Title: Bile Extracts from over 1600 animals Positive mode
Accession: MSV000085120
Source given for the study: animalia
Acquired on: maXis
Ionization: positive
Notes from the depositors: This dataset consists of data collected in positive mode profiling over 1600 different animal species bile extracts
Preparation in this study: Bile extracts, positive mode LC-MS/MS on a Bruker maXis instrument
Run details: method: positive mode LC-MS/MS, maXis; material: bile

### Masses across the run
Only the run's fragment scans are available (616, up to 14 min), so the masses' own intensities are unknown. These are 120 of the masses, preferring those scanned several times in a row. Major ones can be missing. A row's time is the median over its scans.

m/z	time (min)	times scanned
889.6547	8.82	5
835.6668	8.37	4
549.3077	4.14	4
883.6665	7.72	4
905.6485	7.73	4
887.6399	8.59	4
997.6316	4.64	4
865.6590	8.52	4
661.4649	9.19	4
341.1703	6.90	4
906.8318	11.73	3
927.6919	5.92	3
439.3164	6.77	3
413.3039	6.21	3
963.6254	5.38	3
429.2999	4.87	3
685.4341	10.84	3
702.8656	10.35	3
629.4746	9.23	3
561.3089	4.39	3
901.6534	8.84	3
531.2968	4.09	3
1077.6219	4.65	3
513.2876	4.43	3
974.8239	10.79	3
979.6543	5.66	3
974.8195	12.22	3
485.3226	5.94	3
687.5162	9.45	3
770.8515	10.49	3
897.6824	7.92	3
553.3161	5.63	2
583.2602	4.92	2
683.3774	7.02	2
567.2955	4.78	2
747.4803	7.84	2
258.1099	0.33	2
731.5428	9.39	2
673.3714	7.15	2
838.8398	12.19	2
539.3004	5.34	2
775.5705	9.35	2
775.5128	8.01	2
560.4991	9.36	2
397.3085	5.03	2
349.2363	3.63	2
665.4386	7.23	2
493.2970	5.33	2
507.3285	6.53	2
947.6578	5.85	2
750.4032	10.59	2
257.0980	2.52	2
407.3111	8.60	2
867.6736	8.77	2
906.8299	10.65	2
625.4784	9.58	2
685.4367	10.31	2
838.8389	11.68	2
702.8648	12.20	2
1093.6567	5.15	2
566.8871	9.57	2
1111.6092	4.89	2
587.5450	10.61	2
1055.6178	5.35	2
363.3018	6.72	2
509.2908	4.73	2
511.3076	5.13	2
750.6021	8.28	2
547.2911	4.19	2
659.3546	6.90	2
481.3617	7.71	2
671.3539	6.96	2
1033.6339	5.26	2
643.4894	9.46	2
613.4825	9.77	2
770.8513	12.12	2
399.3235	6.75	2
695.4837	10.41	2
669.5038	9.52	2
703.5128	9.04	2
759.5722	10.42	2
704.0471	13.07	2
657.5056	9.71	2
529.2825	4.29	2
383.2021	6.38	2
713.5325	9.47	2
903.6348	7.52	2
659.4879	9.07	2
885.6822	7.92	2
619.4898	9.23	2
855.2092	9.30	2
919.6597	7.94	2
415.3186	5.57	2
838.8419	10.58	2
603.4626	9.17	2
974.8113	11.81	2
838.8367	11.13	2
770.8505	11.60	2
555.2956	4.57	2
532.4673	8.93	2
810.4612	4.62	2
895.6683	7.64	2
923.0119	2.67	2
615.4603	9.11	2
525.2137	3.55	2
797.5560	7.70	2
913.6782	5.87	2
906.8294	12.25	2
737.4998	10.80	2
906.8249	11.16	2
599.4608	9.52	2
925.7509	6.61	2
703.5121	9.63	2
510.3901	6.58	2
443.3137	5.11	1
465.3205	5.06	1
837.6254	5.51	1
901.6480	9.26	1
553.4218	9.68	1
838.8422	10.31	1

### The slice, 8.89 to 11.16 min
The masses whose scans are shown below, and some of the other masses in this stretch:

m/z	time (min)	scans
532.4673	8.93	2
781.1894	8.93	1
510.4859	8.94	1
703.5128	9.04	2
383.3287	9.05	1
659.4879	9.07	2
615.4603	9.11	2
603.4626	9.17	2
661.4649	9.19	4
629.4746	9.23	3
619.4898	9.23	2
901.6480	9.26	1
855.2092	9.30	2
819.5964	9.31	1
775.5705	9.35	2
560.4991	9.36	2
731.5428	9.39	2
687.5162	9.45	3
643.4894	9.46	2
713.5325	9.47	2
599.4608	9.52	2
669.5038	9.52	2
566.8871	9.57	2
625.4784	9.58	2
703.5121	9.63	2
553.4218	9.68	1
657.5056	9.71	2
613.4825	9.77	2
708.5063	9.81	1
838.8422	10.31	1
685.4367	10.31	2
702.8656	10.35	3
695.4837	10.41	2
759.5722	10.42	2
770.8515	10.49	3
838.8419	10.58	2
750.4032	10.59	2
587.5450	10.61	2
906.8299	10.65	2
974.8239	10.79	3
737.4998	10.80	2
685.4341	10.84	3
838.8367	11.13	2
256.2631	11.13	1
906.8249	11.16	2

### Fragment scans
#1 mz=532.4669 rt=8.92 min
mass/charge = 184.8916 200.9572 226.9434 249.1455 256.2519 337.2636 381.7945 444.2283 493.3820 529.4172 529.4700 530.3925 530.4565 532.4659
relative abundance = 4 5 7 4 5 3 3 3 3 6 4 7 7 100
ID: Ion formula probably C34H62NO3+. A better scan would help confirm this.

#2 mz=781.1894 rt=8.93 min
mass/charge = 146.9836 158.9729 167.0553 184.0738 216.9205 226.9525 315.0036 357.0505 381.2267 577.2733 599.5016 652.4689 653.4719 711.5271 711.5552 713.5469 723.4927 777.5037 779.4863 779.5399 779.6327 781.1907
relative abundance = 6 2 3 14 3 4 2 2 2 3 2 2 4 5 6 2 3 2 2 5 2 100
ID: Likely siloxane background ion. A better scan would help confirm this. (p = 0.93)

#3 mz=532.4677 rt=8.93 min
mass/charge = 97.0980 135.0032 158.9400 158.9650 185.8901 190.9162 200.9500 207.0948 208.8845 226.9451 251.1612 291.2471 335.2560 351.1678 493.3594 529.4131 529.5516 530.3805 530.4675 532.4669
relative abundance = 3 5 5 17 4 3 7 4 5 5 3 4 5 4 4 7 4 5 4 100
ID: Ion formula probably C34H62NO3+. A better scan would help confirm this.

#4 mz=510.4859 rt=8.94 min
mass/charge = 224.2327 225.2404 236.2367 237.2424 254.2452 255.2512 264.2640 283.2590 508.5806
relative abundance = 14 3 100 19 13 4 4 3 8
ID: A weak lead: Cer 32:1;O2, C32H63NO3, [M+H]+. A better scan would help confirm this. (p = 0.70).
Peaks:
m/z 254.2452 C16H32NO+
m/z 236.2367 C16H30N+

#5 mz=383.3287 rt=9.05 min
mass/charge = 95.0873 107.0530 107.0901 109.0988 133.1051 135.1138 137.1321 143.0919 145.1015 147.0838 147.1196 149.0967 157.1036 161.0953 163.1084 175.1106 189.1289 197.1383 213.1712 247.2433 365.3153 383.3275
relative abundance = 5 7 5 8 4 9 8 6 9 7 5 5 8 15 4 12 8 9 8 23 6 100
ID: The ion is C27H43O+. A better scan would help confirm this.

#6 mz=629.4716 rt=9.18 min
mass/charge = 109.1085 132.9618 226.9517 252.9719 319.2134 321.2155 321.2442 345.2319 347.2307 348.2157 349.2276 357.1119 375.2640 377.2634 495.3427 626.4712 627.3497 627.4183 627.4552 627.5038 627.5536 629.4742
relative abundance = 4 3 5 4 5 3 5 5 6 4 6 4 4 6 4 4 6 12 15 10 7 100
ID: Ion formula probably C37H66NaO6+. A better scan would help confirm this.

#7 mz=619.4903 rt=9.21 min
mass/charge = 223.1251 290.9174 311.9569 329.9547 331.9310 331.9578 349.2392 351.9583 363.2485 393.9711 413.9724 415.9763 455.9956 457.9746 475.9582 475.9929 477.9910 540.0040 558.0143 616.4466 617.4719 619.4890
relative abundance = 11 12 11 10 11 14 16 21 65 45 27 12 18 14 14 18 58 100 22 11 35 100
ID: Ion formula probably C38H67O6+. A better scan would help confirm this. Some main peaks are unassigned, so the spectrum may be mixed.

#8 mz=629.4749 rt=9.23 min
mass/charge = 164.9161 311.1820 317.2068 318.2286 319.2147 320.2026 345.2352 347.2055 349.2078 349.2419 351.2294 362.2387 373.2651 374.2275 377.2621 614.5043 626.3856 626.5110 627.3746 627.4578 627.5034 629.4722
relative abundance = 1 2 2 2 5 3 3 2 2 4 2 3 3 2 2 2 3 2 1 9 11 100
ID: The ion is C37H66NaO6+. A better scan would help confirm this.

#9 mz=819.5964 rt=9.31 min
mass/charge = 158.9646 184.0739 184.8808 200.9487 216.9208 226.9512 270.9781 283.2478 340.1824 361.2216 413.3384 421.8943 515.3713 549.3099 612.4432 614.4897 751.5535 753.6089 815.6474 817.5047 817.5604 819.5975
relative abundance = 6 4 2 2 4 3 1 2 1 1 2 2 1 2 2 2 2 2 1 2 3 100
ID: Ion formula probably C47H84N2O7P+. Another ion of the same compound would help confirm this.

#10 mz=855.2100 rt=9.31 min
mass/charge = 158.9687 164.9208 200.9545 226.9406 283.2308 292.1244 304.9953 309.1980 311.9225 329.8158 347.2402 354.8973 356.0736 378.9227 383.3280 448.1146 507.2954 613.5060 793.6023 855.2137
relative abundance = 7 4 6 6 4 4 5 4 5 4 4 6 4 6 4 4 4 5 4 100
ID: Ion formula probably C42H40NaO18+. A better scan would help confirm this.

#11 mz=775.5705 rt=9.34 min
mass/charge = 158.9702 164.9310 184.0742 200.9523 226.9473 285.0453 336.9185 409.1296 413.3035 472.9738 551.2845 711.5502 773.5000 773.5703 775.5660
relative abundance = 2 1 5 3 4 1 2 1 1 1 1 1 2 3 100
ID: Ion formula probably C42H81NO9P+. What was isolated is the M+1 isotope of that ion.

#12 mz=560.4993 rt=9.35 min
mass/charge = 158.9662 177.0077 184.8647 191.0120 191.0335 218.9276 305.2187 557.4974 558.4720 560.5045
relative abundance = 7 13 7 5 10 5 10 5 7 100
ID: Ion formula probably C36H66NO3+. A better scan would help confirm this.

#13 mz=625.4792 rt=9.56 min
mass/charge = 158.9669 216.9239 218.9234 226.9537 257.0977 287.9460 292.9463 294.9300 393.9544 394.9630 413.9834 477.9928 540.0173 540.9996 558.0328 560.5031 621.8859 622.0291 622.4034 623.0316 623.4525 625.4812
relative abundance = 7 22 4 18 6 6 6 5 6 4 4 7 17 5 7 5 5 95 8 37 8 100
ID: Ion formula probably C38H66NaO5+. Another ion of the same compound would help confirm this. Some main peaks are unassigned, so the spectrum may be mixed.

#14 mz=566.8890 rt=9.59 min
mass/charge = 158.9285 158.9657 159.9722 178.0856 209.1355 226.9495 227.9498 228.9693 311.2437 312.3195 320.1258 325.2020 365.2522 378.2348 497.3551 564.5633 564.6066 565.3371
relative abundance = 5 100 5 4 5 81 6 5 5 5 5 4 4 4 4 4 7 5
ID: Likely salt cluster ion. (p = 0.86)

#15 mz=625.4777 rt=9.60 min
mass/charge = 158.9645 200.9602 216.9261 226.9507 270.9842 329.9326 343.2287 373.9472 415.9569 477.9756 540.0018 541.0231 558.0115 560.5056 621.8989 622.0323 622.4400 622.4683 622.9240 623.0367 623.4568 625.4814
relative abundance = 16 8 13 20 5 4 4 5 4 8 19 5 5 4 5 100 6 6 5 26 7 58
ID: Ion formula probably C38H66NaO5+. Another ion of the same compound would help confirm this. Some main peaks are unassigned, so the spectrum may be mixed.

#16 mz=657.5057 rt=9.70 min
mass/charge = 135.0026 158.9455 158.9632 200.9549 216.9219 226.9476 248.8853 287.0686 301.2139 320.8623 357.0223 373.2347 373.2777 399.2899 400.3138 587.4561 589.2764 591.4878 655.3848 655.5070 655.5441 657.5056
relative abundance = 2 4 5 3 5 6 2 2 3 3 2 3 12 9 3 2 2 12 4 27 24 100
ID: Ion formula probably C39H70NaO6+. A better scan would help confirm this.

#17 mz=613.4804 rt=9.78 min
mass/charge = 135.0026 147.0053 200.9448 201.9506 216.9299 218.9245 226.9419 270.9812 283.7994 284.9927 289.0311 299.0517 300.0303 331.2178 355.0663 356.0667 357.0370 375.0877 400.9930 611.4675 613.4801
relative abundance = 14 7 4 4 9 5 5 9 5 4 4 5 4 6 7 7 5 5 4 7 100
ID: Ion formula probably C37H66NaO5+. Another ion of the same compound would help confirm this.

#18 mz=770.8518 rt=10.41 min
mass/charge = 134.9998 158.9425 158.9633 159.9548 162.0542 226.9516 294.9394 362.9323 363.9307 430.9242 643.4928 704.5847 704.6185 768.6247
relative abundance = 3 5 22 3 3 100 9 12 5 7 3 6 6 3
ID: Likely salt cluster ion. (p = 0.90)

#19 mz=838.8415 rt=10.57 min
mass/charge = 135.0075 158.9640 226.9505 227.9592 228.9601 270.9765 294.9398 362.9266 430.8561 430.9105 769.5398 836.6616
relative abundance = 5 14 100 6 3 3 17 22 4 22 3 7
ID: Likely salt cluster ion. (p = 0.89)

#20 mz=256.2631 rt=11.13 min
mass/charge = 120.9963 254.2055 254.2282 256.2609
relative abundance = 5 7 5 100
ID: Ion formula probably C16H34NO+.

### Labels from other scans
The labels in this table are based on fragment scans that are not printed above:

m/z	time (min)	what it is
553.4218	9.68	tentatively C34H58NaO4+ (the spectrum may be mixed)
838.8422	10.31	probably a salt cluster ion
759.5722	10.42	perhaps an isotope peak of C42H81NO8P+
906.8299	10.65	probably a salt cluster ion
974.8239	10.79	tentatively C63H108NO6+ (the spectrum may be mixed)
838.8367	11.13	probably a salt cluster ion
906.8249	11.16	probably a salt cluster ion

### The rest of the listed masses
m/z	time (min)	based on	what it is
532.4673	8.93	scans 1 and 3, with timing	tentatively C34H62NO3+, though it may just be [M+Na]+ of the molecule that gives 510.4859 (tentatively Cer 32:1;O2)
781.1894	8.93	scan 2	probably a siloxane background ion
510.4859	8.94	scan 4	tentatively Cer 32:1;O2, C32H63NO3 [M+H]+
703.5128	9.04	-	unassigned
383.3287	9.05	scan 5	probably C27H43O+
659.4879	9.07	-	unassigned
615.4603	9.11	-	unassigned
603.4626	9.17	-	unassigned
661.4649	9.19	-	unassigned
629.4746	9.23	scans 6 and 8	tentatively C37H66NaO6+
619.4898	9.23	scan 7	tentatively C38H67O6+ (the spectrum may be mixed)
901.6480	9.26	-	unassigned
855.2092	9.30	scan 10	tentatively C42H40NaO18+
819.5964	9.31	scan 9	tentatively C47H84N2O7P+
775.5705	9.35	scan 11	perhaps an isotope peak of C42H81NO9P+
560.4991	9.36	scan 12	tentatively C36H66NO3+
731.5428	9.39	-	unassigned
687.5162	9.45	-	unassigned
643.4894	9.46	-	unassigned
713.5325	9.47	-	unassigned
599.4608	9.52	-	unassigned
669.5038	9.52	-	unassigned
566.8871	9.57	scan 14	probably a salt cluster ion
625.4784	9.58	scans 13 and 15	tentatively C38H66NaO5+ (the spectrum may be mixed)
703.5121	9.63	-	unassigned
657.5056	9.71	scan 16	tentatively C39H70NaO6+
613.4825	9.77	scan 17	tentatively C37H66NaO5+
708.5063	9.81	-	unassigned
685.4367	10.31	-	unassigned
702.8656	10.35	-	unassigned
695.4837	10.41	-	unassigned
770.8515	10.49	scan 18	probably a salt cluster ion
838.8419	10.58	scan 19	probably a salt cluster ion
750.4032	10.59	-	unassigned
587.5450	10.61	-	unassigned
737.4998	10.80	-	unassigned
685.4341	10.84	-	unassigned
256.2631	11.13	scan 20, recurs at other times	tentatively C16H34NO+ (perhaps background, or a peak's tail)